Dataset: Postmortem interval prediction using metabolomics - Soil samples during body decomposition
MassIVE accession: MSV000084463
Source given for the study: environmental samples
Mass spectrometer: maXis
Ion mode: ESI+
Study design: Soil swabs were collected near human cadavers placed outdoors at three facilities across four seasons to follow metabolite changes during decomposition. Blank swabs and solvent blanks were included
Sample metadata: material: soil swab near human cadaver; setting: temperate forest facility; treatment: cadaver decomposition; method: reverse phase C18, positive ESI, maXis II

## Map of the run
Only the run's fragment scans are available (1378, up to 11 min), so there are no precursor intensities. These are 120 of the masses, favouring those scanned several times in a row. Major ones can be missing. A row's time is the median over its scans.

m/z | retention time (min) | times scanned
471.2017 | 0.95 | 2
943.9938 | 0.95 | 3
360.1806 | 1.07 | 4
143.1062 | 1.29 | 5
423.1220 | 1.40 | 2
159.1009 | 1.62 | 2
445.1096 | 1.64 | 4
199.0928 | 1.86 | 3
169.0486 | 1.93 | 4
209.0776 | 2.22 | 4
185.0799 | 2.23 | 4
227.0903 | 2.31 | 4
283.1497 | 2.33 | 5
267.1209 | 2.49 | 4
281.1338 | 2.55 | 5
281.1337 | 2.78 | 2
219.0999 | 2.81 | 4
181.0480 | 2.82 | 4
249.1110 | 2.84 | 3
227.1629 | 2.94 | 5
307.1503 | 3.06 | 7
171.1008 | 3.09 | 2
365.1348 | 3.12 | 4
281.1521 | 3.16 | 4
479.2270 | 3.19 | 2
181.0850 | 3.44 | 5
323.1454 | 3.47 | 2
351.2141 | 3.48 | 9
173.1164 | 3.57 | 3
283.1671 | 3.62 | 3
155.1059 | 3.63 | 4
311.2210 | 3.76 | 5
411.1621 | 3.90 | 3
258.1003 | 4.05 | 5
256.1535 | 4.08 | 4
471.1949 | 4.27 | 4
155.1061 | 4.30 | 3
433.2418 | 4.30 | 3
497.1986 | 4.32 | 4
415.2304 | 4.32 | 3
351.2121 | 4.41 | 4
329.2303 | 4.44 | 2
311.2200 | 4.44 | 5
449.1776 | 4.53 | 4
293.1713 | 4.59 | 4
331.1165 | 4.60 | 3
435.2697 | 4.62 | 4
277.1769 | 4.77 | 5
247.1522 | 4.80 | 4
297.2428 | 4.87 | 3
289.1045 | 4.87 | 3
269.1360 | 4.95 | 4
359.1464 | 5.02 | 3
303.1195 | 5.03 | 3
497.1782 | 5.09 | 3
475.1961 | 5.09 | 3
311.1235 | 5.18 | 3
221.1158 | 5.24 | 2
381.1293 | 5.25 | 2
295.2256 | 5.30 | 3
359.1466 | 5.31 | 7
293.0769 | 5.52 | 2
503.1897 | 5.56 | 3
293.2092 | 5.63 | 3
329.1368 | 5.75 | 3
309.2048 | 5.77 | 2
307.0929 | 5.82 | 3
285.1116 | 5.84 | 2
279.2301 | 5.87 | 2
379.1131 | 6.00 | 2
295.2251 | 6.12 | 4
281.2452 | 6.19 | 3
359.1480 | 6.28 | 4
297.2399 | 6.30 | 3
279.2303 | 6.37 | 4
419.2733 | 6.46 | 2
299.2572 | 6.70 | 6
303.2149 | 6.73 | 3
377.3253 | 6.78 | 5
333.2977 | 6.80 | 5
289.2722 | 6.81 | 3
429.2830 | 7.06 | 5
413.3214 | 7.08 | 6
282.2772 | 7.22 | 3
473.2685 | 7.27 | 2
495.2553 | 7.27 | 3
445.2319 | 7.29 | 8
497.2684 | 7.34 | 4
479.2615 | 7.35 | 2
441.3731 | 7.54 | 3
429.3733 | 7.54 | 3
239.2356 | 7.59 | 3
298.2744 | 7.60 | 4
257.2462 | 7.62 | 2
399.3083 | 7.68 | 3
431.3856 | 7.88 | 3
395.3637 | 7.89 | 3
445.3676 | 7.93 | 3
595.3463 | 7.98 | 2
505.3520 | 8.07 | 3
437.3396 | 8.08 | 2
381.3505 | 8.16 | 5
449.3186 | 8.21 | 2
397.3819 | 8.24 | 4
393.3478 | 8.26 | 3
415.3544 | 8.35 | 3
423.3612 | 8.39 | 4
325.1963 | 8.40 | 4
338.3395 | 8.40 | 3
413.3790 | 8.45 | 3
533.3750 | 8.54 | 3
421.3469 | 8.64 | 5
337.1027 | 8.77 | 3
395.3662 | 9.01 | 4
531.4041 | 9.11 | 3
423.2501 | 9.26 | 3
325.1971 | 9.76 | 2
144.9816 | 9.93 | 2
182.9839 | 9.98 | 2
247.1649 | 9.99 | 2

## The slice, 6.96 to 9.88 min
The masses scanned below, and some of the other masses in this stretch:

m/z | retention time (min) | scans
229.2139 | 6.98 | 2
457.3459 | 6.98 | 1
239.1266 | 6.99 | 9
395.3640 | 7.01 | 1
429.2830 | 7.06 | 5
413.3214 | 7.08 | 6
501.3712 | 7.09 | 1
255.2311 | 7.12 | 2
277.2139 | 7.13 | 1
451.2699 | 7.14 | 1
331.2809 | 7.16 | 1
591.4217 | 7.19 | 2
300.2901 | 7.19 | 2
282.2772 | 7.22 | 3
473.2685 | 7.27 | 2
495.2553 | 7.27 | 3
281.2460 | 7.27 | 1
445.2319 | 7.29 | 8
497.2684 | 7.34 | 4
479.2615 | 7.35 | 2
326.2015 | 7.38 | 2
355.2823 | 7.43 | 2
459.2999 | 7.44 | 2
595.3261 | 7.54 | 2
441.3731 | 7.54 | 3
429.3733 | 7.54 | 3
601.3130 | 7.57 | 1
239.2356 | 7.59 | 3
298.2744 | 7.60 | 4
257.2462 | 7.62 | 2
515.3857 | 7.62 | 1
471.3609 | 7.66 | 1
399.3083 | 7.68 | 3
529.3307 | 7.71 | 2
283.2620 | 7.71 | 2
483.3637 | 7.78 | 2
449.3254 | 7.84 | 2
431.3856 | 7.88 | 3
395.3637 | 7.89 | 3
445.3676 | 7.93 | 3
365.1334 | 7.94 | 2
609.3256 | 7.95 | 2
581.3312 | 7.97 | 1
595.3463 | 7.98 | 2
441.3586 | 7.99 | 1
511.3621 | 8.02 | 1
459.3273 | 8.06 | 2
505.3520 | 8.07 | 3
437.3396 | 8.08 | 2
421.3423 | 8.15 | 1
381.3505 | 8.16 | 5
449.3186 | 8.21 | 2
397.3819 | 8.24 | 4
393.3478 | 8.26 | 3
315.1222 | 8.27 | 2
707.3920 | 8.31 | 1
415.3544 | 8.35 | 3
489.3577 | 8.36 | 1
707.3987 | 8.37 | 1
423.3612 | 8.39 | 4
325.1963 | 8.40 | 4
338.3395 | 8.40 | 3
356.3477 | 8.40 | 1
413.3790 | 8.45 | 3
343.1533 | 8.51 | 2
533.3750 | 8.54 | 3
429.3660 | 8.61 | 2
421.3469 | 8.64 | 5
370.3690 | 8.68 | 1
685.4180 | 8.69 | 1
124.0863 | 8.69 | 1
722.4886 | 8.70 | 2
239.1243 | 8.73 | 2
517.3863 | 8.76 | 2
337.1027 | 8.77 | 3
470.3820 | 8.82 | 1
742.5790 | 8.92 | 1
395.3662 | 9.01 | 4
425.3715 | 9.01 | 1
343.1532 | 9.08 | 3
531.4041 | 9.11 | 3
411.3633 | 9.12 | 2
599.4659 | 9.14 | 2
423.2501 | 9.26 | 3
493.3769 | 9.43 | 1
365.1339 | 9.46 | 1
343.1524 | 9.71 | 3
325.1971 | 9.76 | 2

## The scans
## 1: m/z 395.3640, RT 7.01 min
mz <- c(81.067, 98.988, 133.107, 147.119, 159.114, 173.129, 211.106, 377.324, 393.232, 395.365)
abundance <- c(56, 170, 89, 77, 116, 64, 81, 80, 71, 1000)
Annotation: Best ion formula, uncertain: C29H47+. A better scan would help confirm this.

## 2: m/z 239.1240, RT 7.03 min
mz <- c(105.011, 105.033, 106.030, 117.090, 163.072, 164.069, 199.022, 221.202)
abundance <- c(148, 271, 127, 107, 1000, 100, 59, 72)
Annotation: Best ion formula, uncertain: C13H19O4+. A better scan would help confirm this. Much of the strong signal is not assigned to this ion.

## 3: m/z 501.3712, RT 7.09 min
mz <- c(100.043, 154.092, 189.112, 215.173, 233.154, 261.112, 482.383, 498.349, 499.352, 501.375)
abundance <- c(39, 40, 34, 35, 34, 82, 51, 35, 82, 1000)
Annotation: No confident formula. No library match.

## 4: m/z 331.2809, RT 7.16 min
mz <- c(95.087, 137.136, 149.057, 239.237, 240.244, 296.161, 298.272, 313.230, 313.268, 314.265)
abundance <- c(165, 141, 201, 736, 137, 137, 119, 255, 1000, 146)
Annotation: Assigned ions: 239.237 C16H31O+, 95.087 C7H11+. Best ion formula, uncertain: C19H39O4+.

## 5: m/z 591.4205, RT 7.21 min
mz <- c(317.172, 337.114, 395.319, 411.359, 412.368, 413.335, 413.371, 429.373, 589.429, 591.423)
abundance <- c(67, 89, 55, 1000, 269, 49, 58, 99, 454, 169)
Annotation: Neutral losses: C6H12O6 to 411.359. C35H59O7+; most likely C35H58O7 as [M+H]+. No structure assigned.
Possible structures for C35H58O7 [M+H]+ (probability): CCC(CCC(C)C1CCC2C3C(=O)C=C4CC(OC5OC(CO)C(O)C(O)C5O)CCC4(C)C3CCC12C)C(C)C (0.47) | not listed (0.53)

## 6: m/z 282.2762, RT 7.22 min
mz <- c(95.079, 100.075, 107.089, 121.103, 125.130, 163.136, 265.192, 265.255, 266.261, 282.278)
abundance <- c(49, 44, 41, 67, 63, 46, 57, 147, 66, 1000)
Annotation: The ion is C18H36NO+. A better scan would help confirm this.

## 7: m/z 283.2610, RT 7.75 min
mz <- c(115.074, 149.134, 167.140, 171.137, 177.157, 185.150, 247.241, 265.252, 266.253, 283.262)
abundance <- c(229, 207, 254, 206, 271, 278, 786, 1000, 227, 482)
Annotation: The ion is C18H35O2+. Class: Fatty Acyls.

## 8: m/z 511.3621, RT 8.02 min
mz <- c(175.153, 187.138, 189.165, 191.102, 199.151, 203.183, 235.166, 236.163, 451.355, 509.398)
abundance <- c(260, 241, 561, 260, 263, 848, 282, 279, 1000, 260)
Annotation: No confident formula. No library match.

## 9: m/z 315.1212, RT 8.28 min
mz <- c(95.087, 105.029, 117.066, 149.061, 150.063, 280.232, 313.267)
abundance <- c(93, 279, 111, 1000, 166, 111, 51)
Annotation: Likely Diethylene glycol dibenzoate, O=C(OCCOCCOC(=O)c1ccccc1)c1ccccc1 (C18H18O5, [M+H]+). A better scan would help confirm this.
Possible structures for C18H18O5 [M+H]+ (probability): Diethylene glycol dibenzoate, O=C(OCCOCCOC(=O)c1ccccc1)c1ccccc1 (0.76) | not listed (0.24)

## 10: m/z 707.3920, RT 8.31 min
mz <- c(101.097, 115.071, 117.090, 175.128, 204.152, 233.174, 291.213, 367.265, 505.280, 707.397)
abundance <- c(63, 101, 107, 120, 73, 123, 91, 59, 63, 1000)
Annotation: No confident formula. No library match.

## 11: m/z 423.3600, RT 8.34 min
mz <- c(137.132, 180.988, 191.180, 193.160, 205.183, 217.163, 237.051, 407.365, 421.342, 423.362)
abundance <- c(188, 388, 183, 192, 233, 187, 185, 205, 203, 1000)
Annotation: Best ion formula, uncertain: C30H47O+. A better scan would help confirm this.

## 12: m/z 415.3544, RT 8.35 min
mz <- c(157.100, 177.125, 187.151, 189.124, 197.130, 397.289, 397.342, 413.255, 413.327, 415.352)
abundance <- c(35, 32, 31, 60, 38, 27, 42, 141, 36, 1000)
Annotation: Neutral losses: H2O to 397.342. No confident formula. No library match.

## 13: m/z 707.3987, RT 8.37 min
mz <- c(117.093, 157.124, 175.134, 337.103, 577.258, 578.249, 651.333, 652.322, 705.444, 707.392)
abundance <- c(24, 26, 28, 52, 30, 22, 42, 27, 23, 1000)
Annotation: Neutral losses: C4H8 to 651.333. Small ions: 157.124 C9H17O2+. No confident formula. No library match.

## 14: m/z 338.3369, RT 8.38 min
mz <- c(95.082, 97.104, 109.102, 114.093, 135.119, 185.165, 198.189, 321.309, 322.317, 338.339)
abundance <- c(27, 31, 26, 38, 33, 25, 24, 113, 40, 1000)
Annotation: Neutral losses: NH3 to 321.309. The ion is C22H44NO+. A better scan would help confirm this.

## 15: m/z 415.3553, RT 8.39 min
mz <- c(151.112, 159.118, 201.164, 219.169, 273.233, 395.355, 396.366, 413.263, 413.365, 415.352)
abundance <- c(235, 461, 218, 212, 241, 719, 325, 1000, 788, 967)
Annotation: Best ion formula, uncertain: C28H47O2+. Much of the strong signal is not assigned to this ion.

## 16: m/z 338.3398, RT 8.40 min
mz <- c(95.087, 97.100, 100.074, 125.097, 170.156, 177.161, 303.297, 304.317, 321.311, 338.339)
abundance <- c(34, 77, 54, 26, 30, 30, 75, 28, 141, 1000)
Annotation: Assigned ions: 170.156 C10H20NO+, 125.097 C8H13O+, 100.074 C5H10NO+, 97.100 C7H13+, 95.087 C7H11+. Best ion formula, uncertain: C22H44NO+.

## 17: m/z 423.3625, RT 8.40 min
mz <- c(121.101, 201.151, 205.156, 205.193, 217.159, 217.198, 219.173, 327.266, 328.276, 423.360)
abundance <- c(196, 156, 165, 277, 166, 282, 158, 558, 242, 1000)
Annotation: Best ion formula, uncertain: C30H47O+. A better scan would help confirm this.

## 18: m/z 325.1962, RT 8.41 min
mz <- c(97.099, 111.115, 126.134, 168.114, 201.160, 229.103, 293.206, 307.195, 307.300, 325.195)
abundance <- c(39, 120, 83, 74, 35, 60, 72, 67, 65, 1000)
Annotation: Small ions: 111.115 C8H15+, 97.099 C7H13+. No confident formula. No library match.

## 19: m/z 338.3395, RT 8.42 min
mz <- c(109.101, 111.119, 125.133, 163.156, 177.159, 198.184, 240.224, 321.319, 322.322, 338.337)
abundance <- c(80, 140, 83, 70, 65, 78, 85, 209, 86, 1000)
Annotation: Small ions: 125.133 C9H17+. No confident formula. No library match.

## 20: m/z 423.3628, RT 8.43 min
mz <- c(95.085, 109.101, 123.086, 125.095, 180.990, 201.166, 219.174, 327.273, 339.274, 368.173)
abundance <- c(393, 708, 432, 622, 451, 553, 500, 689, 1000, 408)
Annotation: Best ion formula, uncertain: C30H47O+. A better scan would help confirm this. Much of the strong signal is not assigned to this ion.

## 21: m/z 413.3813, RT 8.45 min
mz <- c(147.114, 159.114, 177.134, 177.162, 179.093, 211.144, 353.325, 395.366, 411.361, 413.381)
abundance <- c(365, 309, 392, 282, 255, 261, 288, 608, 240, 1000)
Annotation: Best ion formula, uncertain: C29H49O+. A better scan would help confirm this. Much of the strong signal is not assigned to this ion.

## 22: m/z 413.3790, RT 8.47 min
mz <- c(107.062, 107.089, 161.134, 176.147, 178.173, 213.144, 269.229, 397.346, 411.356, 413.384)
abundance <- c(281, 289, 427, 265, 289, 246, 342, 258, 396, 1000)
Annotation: No confident formula. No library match.

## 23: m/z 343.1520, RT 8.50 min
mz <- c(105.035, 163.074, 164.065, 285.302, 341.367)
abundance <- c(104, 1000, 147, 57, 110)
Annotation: Peaks explained: 163.074 C10H11O2+, 105.035 C7H5O+. Likely Di(propylene glycol) dibenzoate, CC(COCC(C)OC(=O)c1ccccc1)OC(=O)c1ccccc1 (C20H22O5, [M+H]+).
Possible structures for C20H22O5 [M+H]+ (probability): Di(propylene glycol) dibenzoate, CC(COCC(C)OC(=O)c1ccccc1)OC(=O)c1ccccc1 (0.82) | not listed (0.18)

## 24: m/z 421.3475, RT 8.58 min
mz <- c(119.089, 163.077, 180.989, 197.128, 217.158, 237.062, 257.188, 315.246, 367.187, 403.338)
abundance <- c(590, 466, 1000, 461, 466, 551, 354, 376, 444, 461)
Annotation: Neutral losses: H2O to 403.338. Best ion formula, uncertain: C30H45O+. A better scan would help confirm this. Much of the strong signal is not assigned to this ion.

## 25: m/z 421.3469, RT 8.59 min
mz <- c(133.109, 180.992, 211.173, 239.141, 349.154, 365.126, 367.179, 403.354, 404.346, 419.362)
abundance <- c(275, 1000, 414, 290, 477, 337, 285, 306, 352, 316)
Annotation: Best ion formula, uncertain: C30H45O+. A better scan would help confirm this. Much of the strong signal is not assigned to this ion.

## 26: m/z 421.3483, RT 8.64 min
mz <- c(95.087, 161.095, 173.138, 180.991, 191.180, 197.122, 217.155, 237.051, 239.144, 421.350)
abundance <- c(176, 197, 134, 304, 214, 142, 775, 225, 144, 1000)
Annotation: Best ion formula, uncertain: C30H45O+. A better scan would help confirm this. Much of the strong signal is not assigned to this ion.

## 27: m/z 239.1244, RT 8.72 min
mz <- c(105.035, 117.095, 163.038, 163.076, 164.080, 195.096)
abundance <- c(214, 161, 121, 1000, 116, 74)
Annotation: Best ion formula, uncertain: C13H19O4+. A better scan would help confirm this.
Possible structures for C13H18O4 [M+H]+ (probability): 1-(2-hydroxypropoxy)propan-2-yl benzoate, CC(O)COCC(C)OC(=O)c1ccccc1 (0.23) | 1-(1-hydroxypropan-2-yloxy)propan-2-yl benzoate, CC(CO)OCC(C)OC(=O)c1ccccc1 (0.05) | not listed (0.72)

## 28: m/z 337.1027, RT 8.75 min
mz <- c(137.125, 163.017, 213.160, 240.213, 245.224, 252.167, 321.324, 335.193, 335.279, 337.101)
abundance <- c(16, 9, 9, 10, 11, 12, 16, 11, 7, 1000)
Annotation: The ion is C18H18NaO5+. Another ion of the same compound would help confirm this.

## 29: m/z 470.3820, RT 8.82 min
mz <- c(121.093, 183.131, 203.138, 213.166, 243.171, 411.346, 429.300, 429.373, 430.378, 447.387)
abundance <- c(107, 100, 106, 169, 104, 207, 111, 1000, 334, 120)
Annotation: No confident formula. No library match.

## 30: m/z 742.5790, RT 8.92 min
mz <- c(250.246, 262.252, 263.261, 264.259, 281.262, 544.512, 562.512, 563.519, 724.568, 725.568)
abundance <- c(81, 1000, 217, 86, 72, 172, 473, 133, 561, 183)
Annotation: C42H80NO9+; most likely C42H79NO9 as [M+H]+. No structure assigned. Class: Sphingolipids.

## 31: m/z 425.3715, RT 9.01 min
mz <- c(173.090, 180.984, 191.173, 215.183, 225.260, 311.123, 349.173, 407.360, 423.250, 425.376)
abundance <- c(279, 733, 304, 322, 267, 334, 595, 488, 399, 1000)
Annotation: Neutral losses: H2O to 407.360. Best ion formula, uncertain: C30H49O+. A better scan would help confirm this. Much of the strong signal is not assigned to this ion.

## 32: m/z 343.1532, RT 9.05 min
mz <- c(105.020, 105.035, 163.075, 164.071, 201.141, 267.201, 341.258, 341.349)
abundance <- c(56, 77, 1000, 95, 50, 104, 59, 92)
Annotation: [M+H]+ of C20H22O5; best candidate, uncertain: Di(propylene glycol) dibenzoate, CC(COCC(C)OC(=O)c1ccccc1)OC(=O)c1ccccc1. Class: Benzene and substituted derivatives. A better scan would help confirm this.
Possible structures for C20H22O5 [M+H]+ (probability): Di(propylene glycol) dibenzoate, CC(COCC(C)OC(=O)c1ccccc1)OC(=O)c1ccccc1 (0.57) | 2-(2-benzoyloxypropoxy)propyl benzoate, CC(COC(=O)c1ccccc1)OCC(C)OC(=O)c1ccccc1 (0.10) | 3-(3-benzoyloxypropoxy)propyl benzoate, O=C(OCCCOCCCOC(=O)c1ccccc1)c1ccccc1 (0.09) | 2-(1-benzoyloxypropan-2-yloxy)propyl benzoate, CC(COC(=O)c1ccccc1)OC(C)COC(=O)c1ccccc1 (0.08) | not listed (0.16)

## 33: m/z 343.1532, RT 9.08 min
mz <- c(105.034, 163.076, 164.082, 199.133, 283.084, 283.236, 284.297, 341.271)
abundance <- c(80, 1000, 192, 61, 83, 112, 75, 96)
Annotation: [M+H]+ of C20H22O5; best candidate, uncertain: Di(propylene glycol) dibenzoate, CC(COCC(C)OC(=O)c1ccccc1)OC(=O)c1ccccc1. Class: Benzene and substituted derivatives.
Possible structures for C20H22O5 [M+H]+ (probability): Di(propylene glycol) dibenzoate, CC(COCC(C)OC(=O)c1ccccc1)OC(=O)c1ccccc1 (0.59) | 2-(2-benzoyloxypropoxy)propyl benzoate, CC(COC(=O)c1ccccc1)OCC(C)OC(=O)c1ccccc1 (0.11) | 3-(3-benzoyloxypropoxy)propyl benzoate, O=C(OCCCOCCCOC(=O)c1ccccc1)c1ccccc1 (0.10) | 2-(1-benzoyloxypropan-2-yloxy)propyl benzoate, CC(COC(=O)c1ccccc1)OC(C)COC(=O)c1ccccc1 (0.09) | not listed (0.11)

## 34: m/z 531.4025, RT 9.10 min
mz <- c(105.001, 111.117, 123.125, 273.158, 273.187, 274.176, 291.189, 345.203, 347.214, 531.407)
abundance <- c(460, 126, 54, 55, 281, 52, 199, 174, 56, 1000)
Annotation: Fragments: 111.117 C8H15+, 105.001 C3H5O2S+. [M+H]+ of C30H58O5S; a weak lead is CCCCCCCCCCCCOC(=O)CCSCCC(=O)OCCCCCCC(O)CCCCC or something close to it. Class: Carboxylic acids and derivatives.

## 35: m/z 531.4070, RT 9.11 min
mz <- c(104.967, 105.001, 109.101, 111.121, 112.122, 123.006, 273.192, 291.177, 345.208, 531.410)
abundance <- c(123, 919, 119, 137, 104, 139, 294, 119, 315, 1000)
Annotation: Peaks explained: 345.208 C18H33O4S+, 109.101 C8H13+, 105.001 C3H5O2S+. Best ion formula, uncertain: C30H59O5S+.
Possible structures for C30H58O5S [M+H]+ (probability): Didodecyl 3,3'-sulphinylbispropionate, CCCCCCCCCCCCOC(=O)CC[S+]([O-])CCC(=O)OCCCCCCCCCCCC (0.29) | CCCCCCCCCCCCOC(=O)CCSCCC(=O)OCCCCCCC(O)CCCCC (0.10) | not listed (0.61)

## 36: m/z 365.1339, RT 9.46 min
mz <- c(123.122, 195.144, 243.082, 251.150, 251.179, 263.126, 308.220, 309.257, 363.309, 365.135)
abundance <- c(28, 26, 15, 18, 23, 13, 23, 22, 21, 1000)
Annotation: Best ion formula, uncertain: C20H22NaO5+. Another ion of the same compound would help confirm this.

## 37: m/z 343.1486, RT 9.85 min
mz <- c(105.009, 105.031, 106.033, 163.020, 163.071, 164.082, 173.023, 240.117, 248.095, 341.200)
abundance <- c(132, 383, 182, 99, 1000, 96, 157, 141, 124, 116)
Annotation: Best ion formula, uncertain: C20H23O5+. A better scan would help confirm this. Much of the strong signal is not assigned to this ion.

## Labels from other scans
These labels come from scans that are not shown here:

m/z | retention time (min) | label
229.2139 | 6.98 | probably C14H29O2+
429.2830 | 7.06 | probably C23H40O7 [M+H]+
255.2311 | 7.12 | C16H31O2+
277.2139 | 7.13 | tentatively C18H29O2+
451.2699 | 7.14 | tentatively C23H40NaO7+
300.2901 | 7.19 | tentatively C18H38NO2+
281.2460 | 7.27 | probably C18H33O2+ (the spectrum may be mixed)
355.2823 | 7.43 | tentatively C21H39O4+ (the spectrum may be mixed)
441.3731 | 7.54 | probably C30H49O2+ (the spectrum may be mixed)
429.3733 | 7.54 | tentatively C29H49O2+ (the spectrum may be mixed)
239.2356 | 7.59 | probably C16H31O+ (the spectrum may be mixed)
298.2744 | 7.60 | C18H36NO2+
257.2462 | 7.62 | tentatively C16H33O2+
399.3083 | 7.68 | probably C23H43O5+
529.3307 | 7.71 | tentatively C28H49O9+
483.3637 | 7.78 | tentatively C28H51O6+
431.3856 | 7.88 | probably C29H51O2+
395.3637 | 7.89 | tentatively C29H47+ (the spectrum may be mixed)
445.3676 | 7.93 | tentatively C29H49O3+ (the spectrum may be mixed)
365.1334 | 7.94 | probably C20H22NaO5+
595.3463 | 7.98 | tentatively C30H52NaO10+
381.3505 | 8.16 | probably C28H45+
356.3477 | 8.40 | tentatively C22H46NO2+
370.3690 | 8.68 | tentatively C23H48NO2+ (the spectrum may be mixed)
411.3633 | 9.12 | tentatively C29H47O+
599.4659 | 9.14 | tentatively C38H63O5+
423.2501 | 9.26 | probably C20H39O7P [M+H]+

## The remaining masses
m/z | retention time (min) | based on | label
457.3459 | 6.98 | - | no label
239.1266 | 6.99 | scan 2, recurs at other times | tentatively C13H19O4+ (the spectrum may be mixed) (perhaps background, or a peak's tail)
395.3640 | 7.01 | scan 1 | tentatively C29H47+
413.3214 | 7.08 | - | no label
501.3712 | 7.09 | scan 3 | no label
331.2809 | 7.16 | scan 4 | tentatively C19H39O4+
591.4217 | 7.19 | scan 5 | probably C35H58O7 [M+H]+
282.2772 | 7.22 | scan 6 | probably C18H36NO+
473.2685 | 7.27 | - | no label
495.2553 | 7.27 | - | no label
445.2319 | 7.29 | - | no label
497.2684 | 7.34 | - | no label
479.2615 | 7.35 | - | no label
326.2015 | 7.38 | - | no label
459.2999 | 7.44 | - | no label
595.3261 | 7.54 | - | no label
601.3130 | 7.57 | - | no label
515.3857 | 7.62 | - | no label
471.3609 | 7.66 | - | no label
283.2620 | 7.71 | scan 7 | C18H35O2+
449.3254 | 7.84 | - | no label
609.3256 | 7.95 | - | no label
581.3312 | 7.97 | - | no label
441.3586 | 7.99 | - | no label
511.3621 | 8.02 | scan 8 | no label
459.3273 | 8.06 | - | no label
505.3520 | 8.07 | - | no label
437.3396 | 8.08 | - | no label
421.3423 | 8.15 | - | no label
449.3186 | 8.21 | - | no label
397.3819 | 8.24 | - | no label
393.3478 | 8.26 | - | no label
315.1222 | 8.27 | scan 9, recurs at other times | likely Diethylene glycol dibenzoate, C18H18O5 [M+H]+, usually a lab contaminant (perhaps background, or a peak's tail)
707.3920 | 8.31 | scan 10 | no label
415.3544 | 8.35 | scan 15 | tentatively C28H47O2+ (the spectrum may be mixed)
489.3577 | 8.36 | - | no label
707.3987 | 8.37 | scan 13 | no label
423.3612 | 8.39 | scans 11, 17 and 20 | tentatively C30H47O+
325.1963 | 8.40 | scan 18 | no label
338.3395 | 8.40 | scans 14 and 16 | probably C22H44NO+
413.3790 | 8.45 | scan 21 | tentatively C29H49O+ (the spectrum may be mixed)
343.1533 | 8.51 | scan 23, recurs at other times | likely Di(propylene glycol) dibenzoate, C20H22O5 [M+H]+, usually a lab contaminant (perhaps background, or a peak's tail)
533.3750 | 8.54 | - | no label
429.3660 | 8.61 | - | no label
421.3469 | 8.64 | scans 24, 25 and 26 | tentatively C30H45O+ (the spectrum may be mixed)
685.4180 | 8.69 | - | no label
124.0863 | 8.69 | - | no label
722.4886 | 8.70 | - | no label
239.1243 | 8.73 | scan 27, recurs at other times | tentatively C13H19O4+ (perhaps background, or a peak's tail)
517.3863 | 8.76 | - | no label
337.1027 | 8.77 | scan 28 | probably C18H18NaO5+
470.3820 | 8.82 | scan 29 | no label
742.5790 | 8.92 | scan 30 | probably C42H79NO9 [M+H]+
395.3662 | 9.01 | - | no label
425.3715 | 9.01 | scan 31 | tentatively C30H49O+ (the spectrum may be mixed)
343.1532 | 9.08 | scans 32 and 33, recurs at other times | tentatively Di(propylene glycol) dibenzoate, C20H22O5 [M+H]+, usually a lab contaminant (perhaps background, or a peak's tail)
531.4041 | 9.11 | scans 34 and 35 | tentatively CCCCCCCCCCCCOC(=O)CCSCCC(=O)OCCCCCCC(O)CCCCC or an isomer, C30H58O5S [M+H]+, usually a lab contaminant
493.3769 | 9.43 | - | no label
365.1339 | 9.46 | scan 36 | tentatively C20H22NaO5+
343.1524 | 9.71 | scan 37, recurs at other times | tentatively C20H23O5+ (the spectrum may be mixed) (perhaps background, or a peak's tail)
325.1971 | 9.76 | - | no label